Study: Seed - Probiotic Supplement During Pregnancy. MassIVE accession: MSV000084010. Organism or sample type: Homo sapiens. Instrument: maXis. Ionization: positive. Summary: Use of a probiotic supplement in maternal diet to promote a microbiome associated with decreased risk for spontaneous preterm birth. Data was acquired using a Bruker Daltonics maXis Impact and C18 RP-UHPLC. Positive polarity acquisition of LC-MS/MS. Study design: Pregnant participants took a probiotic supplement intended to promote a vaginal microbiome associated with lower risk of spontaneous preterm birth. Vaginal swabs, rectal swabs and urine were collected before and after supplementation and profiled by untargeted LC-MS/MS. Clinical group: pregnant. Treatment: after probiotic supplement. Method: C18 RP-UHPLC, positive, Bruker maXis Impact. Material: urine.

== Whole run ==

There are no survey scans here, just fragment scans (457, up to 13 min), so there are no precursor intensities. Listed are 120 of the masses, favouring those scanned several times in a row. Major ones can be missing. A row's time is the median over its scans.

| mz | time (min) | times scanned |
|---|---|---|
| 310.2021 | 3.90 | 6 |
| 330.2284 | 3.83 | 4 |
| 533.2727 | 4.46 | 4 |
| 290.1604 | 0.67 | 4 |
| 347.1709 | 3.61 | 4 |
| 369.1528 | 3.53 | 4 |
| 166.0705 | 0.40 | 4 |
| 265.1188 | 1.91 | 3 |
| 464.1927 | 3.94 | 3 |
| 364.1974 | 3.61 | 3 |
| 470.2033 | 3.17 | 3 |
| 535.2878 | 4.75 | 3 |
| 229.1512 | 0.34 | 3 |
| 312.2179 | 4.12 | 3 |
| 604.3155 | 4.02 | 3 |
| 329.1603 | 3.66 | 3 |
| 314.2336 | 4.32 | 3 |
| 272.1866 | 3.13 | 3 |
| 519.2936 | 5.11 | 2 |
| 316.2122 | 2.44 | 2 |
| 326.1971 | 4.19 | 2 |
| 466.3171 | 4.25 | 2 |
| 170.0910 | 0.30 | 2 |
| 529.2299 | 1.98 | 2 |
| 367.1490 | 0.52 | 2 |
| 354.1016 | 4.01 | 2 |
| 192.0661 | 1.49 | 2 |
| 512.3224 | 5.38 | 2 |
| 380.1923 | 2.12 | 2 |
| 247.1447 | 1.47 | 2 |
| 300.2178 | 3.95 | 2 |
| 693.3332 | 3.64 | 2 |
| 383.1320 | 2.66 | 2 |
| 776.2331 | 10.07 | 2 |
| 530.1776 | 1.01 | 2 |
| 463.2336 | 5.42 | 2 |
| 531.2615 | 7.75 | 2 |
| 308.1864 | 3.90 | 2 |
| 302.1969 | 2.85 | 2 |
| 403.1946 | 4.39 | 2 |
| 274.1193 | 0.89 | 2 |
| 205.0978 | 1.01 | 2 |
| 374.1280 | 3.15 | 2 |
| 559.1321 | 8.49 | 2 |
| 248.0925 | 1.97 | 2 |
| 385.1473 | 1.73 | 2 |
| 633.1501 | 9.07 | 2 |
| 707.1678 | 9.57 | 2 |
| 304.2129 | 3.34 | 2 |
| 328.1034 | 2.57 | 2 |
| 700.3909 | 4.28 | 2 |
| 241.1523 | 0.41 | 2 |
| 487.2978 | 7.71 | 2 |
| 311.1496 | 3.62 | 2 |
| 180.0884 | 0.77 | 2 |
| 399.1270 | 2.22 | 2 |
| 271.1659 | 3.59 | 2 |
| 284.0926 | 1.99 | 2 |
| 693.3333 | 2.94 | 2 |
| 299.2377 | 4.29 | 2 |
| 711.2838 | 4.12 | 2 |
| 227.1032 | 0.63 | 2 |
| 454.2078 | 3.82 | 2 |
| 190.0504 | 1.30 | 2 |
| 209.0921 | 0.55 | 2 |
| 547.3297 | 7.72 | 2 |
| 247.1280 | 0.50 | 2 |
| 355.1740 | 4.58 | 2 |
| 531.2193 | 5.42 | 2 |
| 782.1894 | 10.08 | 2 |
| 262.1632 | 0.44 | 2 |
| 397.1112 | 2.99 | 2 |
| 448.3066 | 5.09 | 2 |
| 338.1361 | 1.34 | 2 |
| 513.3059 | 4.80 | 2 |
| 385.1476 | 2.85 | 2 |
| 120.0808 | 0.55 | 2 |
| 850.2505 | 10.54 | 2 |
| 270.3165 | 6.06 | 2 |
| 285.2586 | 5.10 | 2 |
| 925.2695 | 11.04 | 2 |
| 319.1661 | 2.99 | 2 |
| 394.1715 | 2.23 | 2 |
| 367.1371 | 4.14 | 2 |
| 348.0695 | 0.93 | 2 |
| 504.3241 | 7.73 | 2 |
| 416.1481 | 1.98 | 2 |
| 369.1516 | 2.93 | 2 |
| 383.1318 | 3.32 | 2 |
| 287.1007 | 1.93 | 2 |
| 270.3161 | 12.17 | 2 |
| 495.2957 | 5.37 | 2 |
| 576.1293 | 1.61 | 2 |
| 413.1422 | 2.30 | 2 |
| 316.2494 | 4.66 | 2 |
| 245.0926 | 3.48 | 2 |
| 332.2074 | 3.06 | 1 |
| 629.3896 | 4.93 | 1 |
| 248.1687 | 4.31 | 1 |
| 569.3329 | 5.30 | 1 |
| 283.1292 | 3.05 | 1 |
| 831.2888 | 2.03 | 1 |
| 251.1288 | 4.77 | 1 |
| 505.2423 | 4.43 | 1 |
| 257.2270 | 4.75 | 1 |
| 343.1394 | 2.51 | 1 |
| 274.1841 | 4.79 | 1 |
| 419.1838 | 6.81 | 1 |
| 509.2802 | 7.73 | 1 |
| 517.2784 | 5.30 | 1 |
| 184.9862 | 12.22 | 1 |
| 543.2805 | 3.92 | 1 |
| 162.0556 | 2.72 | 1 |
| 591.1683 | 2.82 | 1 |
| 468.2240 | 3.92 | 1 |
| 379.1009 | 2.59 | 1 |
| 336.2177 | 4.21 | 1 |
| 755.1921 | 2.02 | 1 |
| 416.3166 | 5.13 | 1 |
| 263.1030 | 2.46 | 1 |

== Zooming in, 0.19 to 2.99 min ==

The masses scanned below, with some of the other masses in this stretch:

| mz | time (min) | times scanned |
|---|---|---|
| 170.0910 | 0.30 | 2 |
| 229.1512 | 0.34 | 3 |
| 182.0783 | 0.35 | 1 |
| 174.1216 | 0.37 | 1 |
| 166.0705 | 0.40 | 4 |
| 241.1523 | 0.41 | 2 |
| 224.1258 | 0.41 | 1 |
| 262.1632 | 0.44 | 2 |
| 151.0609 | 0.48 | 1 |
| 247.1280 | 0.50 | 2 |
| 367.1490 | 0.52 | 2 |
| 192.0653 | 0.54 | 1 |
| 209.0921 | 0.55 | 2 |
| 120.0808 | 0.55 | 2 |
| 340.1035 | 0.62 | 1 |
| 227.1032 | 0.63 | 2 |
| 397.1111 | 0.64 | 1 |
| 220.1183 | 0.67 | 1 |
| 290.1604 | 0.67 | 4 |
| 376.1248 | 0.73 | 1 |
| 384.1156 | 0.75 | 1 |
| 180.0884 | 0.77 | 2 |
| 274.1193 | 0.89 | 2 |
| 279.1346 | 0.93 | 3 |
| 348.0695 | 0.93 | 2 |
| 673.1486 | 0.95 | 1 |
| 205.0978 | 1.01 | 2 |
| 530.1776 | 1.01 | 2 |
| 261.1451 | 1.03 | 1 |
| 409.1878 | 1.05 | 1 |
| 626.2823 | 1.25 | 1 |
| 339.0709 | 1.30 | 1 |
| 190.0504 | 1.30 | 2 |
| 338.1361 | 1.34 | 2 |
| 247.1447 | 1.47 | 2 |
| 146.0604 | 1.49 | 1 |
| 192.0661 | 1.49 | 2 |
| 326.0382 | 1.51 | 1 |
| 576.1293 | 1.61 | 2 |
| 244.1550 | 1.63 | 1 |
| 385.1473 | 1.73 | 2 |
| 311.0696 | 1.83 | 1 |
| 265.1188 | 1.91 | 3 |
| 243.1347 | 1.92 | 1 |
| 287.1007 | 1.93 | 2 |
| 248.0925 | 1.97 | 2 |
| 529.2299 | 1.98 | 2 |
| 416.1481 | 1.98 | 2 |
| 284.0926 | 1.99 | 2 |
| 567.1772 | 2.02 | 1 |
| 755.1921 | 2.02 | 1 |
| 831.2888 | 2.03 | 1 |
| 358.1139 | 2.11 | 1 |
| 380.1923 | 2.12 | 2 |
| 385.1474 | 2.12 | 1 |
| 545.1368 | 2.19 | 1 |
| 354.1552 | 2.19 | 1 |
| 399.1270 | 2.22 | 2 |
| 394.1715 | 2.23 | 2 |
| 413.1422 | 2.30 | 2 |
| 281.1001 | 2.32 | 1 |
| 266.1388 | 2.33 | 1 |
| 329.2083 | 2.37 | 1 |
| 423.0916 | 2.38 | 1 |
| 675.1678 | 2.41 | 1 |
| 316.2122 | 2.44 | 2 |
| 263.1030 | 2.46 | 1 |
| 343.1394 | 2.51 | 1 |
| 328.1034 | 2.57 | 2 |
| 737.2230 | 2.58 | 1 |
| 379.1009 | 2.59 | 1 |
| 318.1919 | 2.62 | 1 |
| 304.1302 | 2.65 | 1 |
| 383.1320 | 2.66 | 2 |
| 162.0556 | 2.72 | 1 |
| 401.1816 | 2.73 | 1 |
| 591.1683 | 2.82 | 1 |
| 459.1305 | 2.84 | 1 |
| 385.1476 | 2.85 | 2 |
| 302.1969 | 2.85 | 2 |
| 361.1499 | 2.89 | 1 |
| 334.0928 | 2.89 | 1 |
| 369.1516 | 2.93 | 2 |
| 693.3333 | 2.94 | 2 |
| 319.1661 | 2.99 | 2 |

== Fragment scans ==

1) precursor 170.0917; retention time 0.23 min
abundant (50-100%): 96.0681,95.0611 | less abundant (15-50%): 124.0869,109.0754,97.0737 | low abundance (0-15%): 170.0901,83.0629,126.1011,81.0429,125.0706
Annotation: [M+H]+ of C7H11N3O2, probably 3-methylhistidine, Cn1cncc1CC(N)C(=O)O. Likely class: Carboxylic acids and derivatives.
Peaks:
95.0611 C5H7N2+ from *Cc1cncn1C
109.0754 C6H9N2+ (CH3NO2 lost)
124.0869 C6H10N3+ (CH2O2 lost)
125.0706 C6H9N2O+ (CH3NO lost)
Ranked candidates for C7H11N3O2 [M+H]+:
3-methylhistidine, Cn1cncc1CC(N)C(=O)O (0.75)
1-Methyl-L-histidine, Cn1cnc(CC(N)C(=O)O)c1 (0.05)
something else (0.20)

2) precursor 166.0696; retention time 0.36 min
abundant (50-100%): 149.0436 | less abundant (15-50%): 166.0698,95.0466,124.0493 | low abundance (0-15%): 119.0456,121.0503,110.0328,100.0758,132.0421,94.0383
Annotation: Likely siloxane background ion.

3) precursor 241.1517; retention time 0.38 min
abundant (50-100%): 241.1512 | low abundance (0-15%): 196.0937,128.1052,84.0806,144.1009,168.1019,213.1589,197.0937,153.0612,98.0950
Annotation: Mass differences fit C2H7N to 196.0937. By mass alone: 84.0806 C5H10N+. Commonly read as 84.0806 (lysine or pipecolate immonium), though other structures fit. No confident formula. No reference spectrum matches.

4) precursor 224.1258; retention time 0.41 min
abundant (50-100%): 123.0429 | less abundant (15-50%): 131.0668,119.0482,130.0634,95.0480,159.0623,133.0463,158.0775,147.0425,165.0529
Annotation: Mass differences fit C3H9N to 165.0529. No confident formula. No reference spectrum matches.

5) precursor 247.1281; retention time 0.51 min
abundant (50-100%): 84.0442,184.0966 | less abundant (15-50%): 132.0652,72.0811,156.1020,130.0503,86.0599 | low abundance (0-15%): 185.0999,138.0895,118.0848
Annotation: [M+H]+ of C10H18N2O5; best candidate, uncertain: gamma-glutamylvaline, CC(C)C(NC(=O)CCC(N)C(=O)O)C(=O)O. Likely class: Carboxylic acids and derivatives.
Peaks:
72.0811 C4H10N+
84.0442 C4H6NO+
86.0599 C4H8NO+
130.0503 C5H8NO3+
132.0652 C5H10NO3+
156.1020 C8H14NO2+ (C2H5NO3 lost)
184.0966 C9H14NO3+ (CH5NO2 lost)
Ranked candidates for C10H18N2O5 [M+H]+:
gamma-glutamylvaline, CC(C)C(NC(=O)CCC(N)C(=O)O)C(=O)O (0.53)
2-amino-5-[[(1S)-1-carboxybutyl]amino]-5-oxopentanoic acid, CCCC(NC(=O)CCC(N)C(=O)O)C(=O)O (0.04)
H-glu-val-oh, CC(C)C(NC(=O)C(N)CCC(=O)O)C(=O)O (0.03)
something else (0.40)

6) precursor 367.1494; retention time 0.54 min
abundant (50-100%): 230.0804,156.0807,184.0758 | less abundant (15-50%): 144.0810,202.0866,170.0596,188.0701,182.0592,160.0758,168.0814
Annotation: The ion at 184.0758 would be the monomer if this is a proton-bound dimer. By mass alone: 156.0807 C11H10N+, 144.0810 C10H10N+. No confident formula. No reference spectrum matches.

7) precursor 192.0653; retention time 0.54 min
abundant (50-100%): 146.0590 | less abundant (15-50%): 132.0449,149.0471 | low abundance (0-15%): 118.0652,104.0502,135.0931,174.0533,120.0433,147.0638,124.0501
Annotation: Ion formula probably C10H10NO3+. This ion alone may not settle the call.

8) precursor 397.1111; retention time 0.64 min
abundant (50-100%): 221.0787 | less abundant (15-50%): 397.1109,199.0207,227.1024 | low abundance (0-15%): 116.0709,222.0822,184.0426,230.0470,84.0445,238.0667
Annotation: Mass differences fit C6H8O6 to 221.0787. By mass alone: 116.0709 C5H10NO2+, 84.0445 C4H6NO+. No confident formula. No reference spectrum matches.

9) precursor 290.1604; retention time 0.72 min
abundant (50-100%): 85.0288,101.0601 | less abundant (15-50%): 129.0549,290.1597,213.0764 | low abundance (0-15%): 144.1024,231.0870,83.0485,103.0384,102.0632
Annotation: Tentatively the lipid CAR 6:1;O2 (C13H23NO6, [M+H]+).
Peaks:
83.0485 C5H7O+
85.0288 C4H5O2+
101.0601 C5H9O2+
129.0549 C6H9O3+
144.1024 C7H14NO2+
213.0764 C10H13O5+
231.0870 C10H15O6+ (C3H9N lost)
290.1597 C13H24NO6+ precursor

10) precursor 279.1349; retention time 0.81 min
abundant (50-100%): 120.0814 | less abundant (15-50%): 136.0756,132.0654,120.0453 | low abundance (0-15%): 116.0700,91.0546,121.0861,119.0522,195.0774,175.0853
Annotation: Tentatively tyrosyl-proline, NC(Cc1ccc(O)cc1)C(=O)N1CCCC1C(=O)O or a related isomer (C14H18N2O4, [M+H]+). Likely class: Carboxylic acids and derivatives.
Peaks:
91.0546 C7H7+
116.0700 C5H10NO2+
120.0453 C7H6NO+
120.0814 C8H10N+
132.0654 C5H10NO3+
136.0756 C8H10NO+
195.0774 C9H11N2O3+ (C5H8O lost)

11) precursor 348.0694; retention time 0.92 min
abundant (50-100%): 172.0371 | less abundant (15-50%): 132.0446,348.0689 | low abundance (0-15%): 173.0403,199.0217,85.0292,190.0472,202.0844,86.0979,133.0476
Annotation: C14H15NNaO8+; most likely C14H15NO8 as [M+Na]+. No structure assigned. Likely class: Organooxygen compounds.
Peaks:
132.0446 C8H6NO+
172.0371 C8H7NNaO2+
348.0689 C14H15NNaO8+ precursor
Ranked candidates for C14H15NO8 [M+Na]+:
Dihyroxy-1H-indole glucuronide I, O=C(O)C1OC(Oc2cc3[nH]ccc3cc2O)C(O)C(O)C1O (0.05)
O=C(O)C1OC(OC2C=NOc3ccccc32)C(O)C(O)C1O (in silico) (0.05)
something else (0.90)

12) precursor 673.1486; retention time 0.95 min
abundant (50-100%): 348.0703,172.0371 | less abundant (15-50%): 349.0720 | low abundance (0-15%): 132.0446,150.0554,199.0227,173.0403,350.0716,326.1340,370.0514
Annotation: Elutes with scan 11, and together they fit one molecule, C14H15NO8, as [M+Na]+ there and [2M+Na]+ here. Going by this scan only: Candidate ion formulas, none certain: C28H30N2NaO16+ 0.11. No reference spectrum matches.

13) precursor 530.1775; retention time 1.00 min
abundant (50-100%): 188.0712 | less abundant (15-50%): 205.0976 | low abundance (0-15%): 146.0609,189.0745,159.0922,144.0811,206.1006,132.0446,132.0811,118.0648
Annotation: Candidate ion formulas, none certain: C25H28N3O10+ 0.09. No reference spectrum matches.

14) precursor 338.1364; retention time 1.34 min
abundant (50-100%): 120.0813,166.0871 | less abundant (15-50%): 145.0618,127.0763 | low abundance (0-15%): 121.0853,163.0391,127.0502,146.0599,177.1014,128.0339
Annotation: Tentatively Asp-Gly-Phe, NC(CC(=O)O)C(=O)NCC(=O)NC(Cc1ccccc1)C(=O)O or a related isomer (C15H19N3O6, [M+H]+).
Peaks:
120.0813 C8H10N+
127.0502 C5H7N2O2+
127.0763 C7H11O2+
128.0339 C5H6NO3+
145.0618 C5H9N2O3+
146.0599 C9H8NO+
163.0391 C9H7O3+
166.0871 C9H12NO2+
Ranked candidates for C15H19N3O6 [M+H]+:
Asp-Gly-Phe, NC(CC(=O)O)C(=O)NCC(=O)NC(Cc1ccccc1)C(=O)O (0.22)
something else (0.78)

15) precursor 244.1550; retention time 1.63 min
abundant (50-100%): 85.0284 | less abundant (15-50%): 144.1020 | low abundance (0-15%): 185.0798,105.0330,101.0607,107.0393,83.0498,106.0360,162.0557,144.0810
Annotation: [M]+ of CAR 5:1, C12H22NO4; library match, given at the level the spectrum supports. Double-bond position and branching are not determined. Belongs to acylcarnitine.
Peaks:
83.0498 C5H7O+
85.0284 C4H5O2+
101.0607 C5H9O2+
144.1020 C7H14NO2+

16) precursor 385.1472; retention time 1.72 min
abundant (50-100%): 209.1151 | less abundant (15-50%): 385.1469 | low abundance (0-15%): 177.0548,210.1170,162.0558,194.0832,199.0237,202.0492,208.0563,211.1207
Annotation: C16H26NaO9+; most likely C16H26O9 as [M+Na]+. No structure assigned.
Peaks:
177.0548 C10H9O3+
199.0237 C8H7O6+
209.1151 C10H18NaO3+
385.1469 C16H26NaO9+ precursor

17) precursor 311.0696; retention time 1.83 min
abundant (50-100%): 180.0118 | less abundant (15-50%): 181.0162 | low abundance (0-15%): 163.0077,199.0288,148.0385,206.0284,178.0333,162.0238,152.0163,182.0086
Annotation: C13H15N2O5S+; most likely C13H14N2O5S as [M+H]+. No structure assigned. Likely class: Carboxylic acids and derivatives.
Peaks:
152.0163 C7H6NOS+
178.0333 C9H8NOS+
180.0118 C8H6NO2S+
182.0086 C7H4NO5+
206.0284 C10H8NO2S+

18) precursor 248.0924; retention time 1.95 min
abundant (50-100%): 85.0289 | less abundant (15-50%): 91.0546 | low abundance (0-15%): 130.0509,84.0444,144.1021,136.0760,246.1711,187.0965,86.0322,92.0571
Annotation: C13H14NO4+; most likely C13H13NO4 as [M+H]+. No structure assigned.
Peaks:
84.0444 C4H6NO+
85.0289 C4H5O2+
91.0546 C7H7+
130.0509 C5H8NO3+
136.0760 C8H10NO+

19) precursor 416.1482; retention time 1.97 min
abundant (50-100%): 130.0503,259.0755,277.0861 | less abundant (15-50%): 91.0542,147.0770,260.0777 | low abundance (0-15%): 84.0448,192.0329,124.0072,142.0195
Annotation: By mass alone: 147.0770 C5H11N2O3+, 130.0503 C5H8NO3+, 91.0542 C7H7+, 84.0448 C4H6NO+. Commonly read as 91.0542 (benzyl or tropylium), though other structures fit. No confident formula. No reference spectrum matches.

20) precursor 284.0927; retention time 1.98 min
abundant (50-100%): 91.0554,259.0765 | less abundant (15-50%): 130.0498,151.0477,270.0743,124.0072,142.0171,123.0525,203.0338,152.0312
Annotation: By mass alone: 130.0498 C5H8NO3+. No confident formula. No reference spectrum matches.

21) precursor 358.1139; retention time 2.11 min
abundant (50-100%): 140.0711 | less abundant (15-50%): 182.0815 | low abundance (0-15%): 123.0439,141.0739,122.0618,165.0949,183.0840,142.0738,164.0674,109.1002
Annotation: C15H20NO9+; most likely C15H19NO9 as [M+H]+. No structure assigned. Likely class: Organooxygen compounds.
Peaks:
123.0439 C7H7O2+
140.0711 C7H10NO2+
182.0815 C9H12NO3+
Ranked candidates for C15H19NO9 [M+H]+:
COc1ccc(NC(C)=O)c(OC2OC(C(=O)O)C(O)C(O)C2O)c1 (in silico) (0.14)
CC(=O)Nc1cc(O)c(C)cc1OC1OC(C(=O)O)C(O)C(O)C1O (0.04)
something else (0.82)

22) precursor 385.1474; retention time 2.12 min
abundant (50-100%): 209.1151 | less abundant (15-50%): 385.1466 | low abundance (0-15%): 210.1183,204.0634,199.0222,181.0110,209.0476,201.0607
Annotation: C16H26NaO9+; most likely C16H26O9 as [M+Na]+. No structure assigned.
Peaks:
199.0222 C6H8NaO6+
209.1151 C10H18NaO3+
385.1466 C16H26NaO9+ precursor

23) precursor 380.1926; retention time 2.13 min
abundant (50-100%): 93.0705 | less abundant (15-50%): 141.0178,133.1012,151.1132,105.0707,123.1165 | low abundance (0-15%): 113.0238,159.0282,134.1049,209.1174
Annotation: Elutes with scan 22, and the two masses fit one molecule, C16H26O9, as [M+Na]+ there and [M+NH4]+ here. The ion is then C16H30NO9+.
Peaks:
93.0705 C7H9+
105.0707 C8H9+
113.0238 C5H5O3+
123.1165 C9H15+
133.1012 C10H13+
141.0178 C6H5O4+

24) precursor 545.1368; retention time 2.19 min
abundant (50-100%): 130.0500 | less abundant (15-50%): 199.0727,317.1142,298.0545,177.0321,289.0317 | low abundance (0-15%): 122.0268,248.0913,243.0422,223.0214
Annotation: C21H29N4O9S2+; most likely C21H28N4O9S2 as [M+H]+. No structure assigned. Likely class: Carboxylic acids and derivatives.
Peaks:
122.0268 C3H8NO2S+
130.0500 C5H8NO3+
199.0727 C8H11N2O4+
Ranked candidates for C21H28N4O9S2 [M+H]+:
NC(CSSCC(NC(=O)CCC(NC(=O)Cc1ccccc1)C(=O)O)C(=O)NCC(=O)O)C(=O)O (in silico) (0.20)
something else (0.80)

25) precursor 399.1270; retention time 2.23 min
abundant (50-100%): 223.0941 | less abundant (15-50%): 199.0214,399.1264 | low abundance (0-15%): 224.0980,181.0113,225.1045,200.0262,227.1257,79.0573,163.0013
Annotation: C16H24NaO10+; most likely C16H24O10 as [M+Na]+. No structure assigned.
Peaks:
181.0113 C6H6NaO5+
199.0214 C6H8NaO6+
223.0941 C10H16NaO4+
399.1264 C16H24NaO10+ precursor

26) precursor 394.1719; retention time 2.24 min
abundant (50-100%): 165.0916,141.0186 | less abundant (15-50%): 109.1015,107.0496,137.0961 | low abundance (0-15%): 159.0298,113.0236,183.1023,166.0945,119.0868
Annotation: Comes out with scan 25, and the two masses fit one molecule, C16H24O10, as [M+Na]+ there and [M+NH4]+ here. The ion is then C16H28NO10+.
Peaks:
107.0496 C7H7O+
109.1015 C8H13+
113.0236 C5H5O3+
119.0868 C9H11+
137.0961 C9H13O+
141.0186 C6H5O4+
159.0298 C6H7O5+
165.0916 C10H13O2+
183.1023 C10H15O3+

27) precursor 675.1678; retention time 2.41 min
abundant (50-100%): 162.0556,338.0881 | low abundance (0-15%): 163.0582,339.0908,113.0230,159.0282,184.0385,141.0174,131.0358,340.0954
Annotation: Ion formula probably C30H31N2O16+.
Peaks:
113.0230 C5H5O3+
162.0556 C9H8NO2+
338.0881 C15H16NO8+

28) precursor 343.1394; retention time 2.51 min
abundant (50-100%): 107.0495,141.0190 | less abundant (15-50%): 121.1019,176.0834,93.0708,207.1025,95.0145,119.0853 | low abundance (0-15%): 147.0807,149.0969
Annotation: C16H23O8+; most likely C16H22O8 as [M+H]+. No structure assigned.
Peaks:
93.0708 C7H9+
107.0495 C7H7O+
119.0853 C9H11+
121.1019 C9H13+
141.0190 C6H5O4+
147.0807 C10H11O+
149.0969 C10H13O+
176.0834 C11H12O2+•
207.1025 C12H15O3+

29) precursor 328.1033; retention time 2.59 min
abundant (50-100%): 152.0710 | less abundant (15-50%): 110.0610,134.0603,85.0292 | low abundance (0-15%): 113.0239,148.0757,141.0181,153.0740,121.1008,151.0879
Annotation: Tentatively CC(=O)Nc1ccccc1OC1OC(C(=O)O)C(O)C(O)C1O or a related isomer (C14H17NO8, [M+H]+). Likely class: Organooxygen compounds.
Peaks:
85.0292 C4H5O2+
110.0610 C6H8NO+
113.0239 C5H5O3+
121.1008 C9H13+
134.0603 C8H8NO+
141.0181 C6H5O4+
148.0757 C9H10NO+
152.0710 C8H10NO2+
Ranked candidates for C14H17NO8 [M+H]+:
CC(=O)Nc1ccccc1OC1OC(C(=O)O)C(O)C(O)C1O (0.32)
Acetaminophen glucuronide, CC(=O)Nc1ccc(OC2OC(C(=O)O)C(O)C(O)C2O)cc1 (0.11)
CC(=O)Nc1ccc(OC(=O)C2OC(O)C(O)C(O)C2O)cc1 (0.04)
something else (0.53)

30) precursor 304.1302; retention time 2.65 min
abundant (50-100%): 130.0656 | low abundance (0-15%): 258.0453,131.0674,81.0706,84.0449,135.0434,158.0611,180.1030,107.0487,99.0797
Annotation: C15H18N3O4+; most likely C15H17N3O4 as [M+H]+. No structure assigned. Likely class: Carboxylic acids and derivatives.
Peaks:
81.0706 C6H9+
84.0449 C4H6NO+
107.0487 C7H7O+
130.0656 C9H8N+
158.0611 C10H8NO+
180.1030 C10H14NO2+
Ranked candidates for C15H17N3O4 [M+H]+:
indol-3-ylacetylglutamine, NC(=O)CCC(NC(=O)Cc1c[nH]c2ccccc12)C(=O)O (0.20)
NC(=O)C(CCC(=O)O)NC(=O)Cc1c[nH]c2ccccc12 (in silico) (0.03)
something else (0.77)

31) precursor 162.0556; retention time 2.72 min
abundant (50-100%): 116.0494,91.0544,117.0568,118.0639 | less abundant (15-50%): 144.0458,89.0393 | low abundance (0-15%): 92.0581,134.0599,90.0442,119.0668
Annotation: C9H8NO2+; most likely C9H7NO2 as [M+H]+. No structure assigned. Likely class: Quinolines and derivatives. This scan alone may not settle the call.
Peaks:
89.0393 C7H5+ (C2H3NO2 lost)
91.0544 C7H7+ (C2HNO2 lost)
116.0494 C8H6N+ (CH2O2 lost)
117.0568 C8H7N+•
134.0599 C8H8NO+ (CO lost)
144.0458 C9H6NO+ (H2O lost)

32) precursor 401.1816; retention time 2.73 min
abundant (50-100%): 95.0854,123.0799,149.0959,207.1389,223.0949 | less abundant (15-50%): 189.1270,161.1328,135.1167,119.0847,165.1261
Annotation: C19H29O9+; most likely C19H28O9 as [M+H]+. No structure assigned.
Peaks:
95.0854 C7H11+
123.0799 C8H11O+
135.1167 C10H15+
149.0959 C10H13O+
161.1328 C12H17+
189.1270 C13H17O+
207.1389 C13H19O2+

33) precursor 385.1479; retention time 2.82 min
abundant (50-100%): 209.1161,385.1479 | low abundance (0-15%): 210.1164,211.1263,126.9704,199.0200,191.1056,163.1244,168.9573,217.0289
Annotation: Ion formula probably C16H26NaO9+. This scan alone may not settle the call.
Peaks:
191.1056 C10H16NaO2+
209.1161 C10H18NaO3+
385.1479 C16H26NaO9+ precursor

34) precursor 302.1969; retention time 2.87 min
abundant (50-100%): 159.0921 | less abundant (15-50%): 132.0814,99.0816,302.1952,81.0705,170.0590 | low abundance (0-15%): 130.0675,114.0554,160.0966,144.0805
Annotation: Composition C15H28NO5+; not identified further. This scan alone may not settle the call.

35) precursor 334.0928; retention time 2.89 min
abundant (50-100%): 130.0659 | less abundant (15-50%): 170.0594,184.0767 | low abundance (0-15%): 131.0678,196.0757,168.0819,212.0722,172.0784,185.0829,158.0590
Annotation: Ion formula probably C16H16NO7+.
Peaks:
130.0659 C9H8N+
168.0819 C12H10N+
184.0767 C12H10NO+
196.0757 C13H10NO+
212.0722 C13H10NO2+

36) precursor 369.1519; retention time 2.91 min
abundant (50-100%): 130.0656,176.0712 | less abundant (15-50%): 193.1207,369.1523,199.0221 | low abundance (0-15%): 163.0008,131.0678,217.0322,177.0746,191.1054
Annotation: Composition C16H26NaO8+; not identified further. This scan alone may not settle the call. Some main peaks are unassigned, so the spectrum may be mixed.

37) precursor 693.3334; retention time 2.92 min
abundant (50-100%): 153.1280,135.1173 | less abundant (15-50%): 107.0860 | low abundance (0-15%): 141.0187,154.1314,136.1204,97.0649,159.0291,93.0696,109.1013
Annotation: Ion formula probably C32H53O16+.
Peaks:
93.0696 C7H9+
97.0649 C6H9O+
107.0860 C8H11+
109.1013 C8H13+
135.1173 C10H15+
141.0187 C6H5O4+
153.1280 C10H17O+
159.0291 C6H7O5+

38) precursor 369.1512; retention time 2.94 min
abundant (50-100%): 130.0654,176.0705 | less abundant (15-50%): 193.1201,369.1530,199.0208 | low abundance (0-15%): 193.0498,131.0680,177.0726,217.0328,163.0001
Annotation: Ion formula probably C16H26NaO8+. This scan alone may not settle the call. Some main peaks are unassigned, so the spectrum may be mixed.

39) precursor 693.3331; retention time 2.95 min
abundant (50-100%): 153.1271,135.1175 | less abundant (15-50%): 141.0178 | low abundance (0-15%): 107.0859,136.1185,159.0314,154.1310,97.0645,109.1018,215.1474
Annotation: Ion formula probably C32H53O16+.
Peaks:
97.0645 C6H9O+
107.0859 C8H11+
109.1018 C8H13+
135.1175 C10H15+
141.0178 C6H5O4+
153.1271 C10H17O+

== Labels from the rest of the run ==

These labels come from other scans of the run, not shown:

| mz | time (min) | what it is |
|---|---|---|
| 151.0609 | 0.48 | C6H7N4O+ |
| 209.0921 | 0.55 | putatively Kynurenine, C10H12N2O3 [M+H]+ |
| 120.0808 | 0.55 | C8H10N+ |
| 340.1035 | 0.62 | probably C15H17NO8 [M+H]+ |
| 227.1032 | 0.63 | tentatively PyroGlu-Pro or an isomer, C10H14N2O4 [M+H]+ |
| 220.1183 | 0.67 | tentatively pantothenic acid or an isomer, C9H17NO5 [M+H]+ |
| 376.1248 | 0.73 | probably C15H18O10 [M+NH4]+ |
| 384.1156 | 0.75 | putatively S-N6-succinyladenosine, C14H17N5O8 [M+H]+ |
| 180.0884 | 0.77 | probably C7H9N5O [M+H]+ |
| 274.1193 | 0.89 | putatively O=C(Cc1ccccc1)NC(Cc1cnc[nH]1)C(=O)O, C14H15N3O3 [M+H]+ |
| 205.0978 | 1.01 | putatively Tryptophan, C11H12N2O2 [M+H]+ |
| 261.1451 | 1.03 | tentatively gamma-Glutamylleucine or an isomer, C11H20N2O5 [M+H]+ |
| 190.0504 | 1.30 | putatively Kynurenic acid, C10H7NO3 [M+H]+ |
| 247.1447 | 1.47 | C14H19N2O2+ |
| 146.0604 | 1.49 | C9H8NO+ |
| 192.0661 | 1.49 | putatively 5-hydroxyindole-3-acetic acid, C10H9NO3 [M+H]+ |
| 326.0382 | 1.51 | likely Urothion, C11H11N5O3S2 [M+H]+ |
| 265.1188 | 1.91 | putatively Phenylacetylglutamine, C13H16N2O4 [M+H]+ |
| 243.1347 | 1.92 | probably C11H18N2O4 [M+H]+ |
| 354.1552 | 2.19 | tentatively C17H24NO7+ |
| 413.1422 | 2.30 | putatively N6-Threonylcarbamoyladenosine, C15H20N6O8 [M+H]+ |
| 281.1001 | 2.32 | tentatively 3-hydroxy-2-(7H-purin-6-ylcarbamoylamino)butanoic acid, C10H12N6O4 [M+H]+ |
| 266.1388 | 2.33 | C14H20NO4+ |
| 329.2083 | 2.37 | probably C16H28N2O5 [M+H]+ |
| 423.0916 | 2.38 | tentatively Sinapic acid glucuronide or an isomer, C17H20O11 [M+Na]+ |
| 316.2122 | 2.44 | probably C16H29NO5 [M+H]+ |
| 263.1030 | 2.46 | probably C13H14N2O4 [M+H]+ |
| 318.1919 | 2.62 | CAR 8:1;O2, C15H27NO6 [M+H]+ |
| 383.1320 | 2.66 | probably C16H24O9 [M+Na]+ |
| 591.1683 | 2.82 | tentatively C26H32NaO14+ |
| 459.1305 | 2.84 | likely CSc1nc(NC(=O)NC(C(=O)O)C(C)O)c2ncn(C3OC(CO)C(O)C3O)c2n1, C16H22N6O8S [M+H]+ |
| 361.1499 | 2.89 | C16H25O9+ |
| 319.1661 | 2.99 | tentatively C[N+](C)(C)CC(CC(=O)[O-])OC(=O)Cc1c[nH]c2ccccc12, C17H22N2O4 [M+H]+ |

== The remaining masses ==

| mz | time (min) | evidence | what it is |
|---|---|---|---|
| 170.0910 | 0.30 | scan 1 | likely 3-methylhistidine, C7H11N3O2 [M+H]+ |
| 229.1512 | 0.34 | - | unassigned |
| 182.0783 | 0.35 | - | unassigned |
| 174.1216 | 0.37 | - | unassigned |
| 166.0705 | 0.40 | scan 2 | probably a siloxane background ion |
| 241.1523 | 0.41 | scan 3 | unassigned |
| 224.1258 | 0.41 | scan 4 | unassigned |
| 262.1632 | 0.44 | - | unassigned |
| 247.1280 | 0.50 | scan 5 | tentatively gamma-glutamylvaline, C10H18N2O5 [M+H]+ |
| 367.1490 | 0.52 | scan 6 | unassigned |
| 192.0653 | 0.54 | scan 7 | tentatively C10H10NO3+ |
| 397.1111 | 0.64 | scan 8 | unassigned |
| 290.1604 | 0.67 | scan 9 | tentatively CAR 6:1;O2, C13H23NO6 [M+H]+ |
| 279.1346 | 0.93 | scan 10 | tentatively tyrosyl-proline or an isomer, C14H18N2O4 [M+H]+ |
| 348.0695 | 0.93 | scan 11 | probably C14H15NO8 [M+Na]+ |
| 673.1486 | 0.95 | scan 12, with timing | probably [2M+Na]+ of the molecule that gives 348.0695 (C14H15NO8) |
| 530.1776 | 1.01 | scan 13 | unassigned |
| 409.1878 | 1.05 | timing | probably [2M+H]+ of the molecule that gives 205.0978 (putatively Tryptophan) |
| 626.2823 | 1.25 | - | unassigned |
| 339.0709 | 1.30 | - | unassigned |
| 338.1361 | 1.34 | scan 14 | tentatively Asp-Gly-Phe or an isomer, C15H19N3O6 [M+H]+ |
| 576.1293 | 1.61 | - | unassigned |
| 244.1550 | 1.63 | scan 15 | putatively CAR 5:1, C12H22NO4 [M]+ |
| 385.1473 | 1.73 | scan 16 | probably C16H26O9 [M+Na]+ |
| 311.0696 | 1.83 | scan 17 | probably C13H14N2O5S [M+H]+ |
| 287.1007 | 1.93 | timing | probably [M+Na]+ of the molecule that gives 265.1188 (putatively Phenylacetylglutamine) |
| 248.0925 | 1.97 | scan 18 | probably C13H13NO4 [M+H]+ |
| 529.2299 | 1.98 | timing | probably [2M+H]+ of the molecule that gives 265.1188 (putatively Phenylacetylglutamine) |
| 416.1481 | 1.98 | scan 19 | unassigned |
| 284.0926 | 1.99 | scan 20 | unassigned |
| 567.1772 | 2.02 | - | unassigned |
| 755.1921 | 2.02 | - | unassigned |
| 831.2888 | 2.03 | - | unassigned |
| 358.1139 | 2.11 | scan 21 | probably C15H19NO9 [M+H]+ |
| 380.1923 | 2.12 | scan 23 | probably C16H26O9 [M+NH4]+ |
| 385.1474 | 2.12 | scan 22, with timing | probably [M+Na]+ of the molecule that gives 380.1923 (C16H26O9) |
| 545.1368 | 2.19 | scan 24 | probably C21H28N4O9S2 [M+H]+ |
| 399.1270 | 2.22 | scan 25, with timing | probably [M+Na]+ of the molecule that gives 394.1715 (C16H24O10) |
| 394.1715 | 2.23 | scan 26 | probably C16H24O10 [M+NH4]+ |
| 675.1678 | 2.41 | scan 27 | tentatively C30H31N2O16+ |
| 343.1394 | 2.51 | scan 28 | probably C16H22O8 [M+H]+ |
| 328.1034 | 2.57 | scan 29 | tentatively CC(=O)Nc1ccccc1OC1OC(C(=O)O)C(O)C(O)C1O or an isomer, C14H17NO8 [M+H]+ |
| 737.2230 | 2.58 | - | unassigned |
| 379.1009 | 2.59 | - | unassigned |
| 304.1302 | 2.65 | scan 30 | probably C15H17N3O4 [M+H]+ |
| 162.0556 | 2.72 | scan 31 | probably C9H7NO2 [M+H]+ |
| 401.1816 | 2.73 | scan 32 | probably C19H28O9 [M+H]+ |
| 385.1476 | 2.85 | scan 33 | tentatively C16H26NaO9+ |
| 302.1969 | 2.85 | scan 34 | probably C15H28NO5+ |
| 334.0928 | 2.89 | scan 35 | tentatively C16H16NO7+ |
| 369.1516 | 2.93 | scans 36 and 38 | probably C16H26NaO8+ (the spectrum may be mixed) |
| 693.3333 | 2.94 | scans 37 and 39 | tentatively C32H53O16+ |

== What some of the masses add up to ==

- At 0.93 min, 2 masses probably come from one molecule, C14H15NO8: 348.0695 [M+Na]+ and 673.1486 [2M+Na]+.
- At 1.01 min, 2 masses probably come from one molecule, putatively Tryptophan (C11H12N2O2): 205.0978 [M+H]+ and 409.1878 [2M+H]+.
- At 1.91 min, 3 masses probably come from one molecule, putatively Phenylacetylglutamine (C13H16N2O4): 265.1188 [M+H]+, 287.1007 [M+Na]+ and 529.2299 [2M+H]+.
- At 2.12 min, 2 masses probably come from one molecule, C16H26O9: 380.1923 [M+NH4]+ and 385.1474 [M+Na]+.
- At 2.23 min, 2 masses probably come from one molecule, C16H24O10: 394.1715 [M+NH4]+ and 399.1270 [M+Na]+.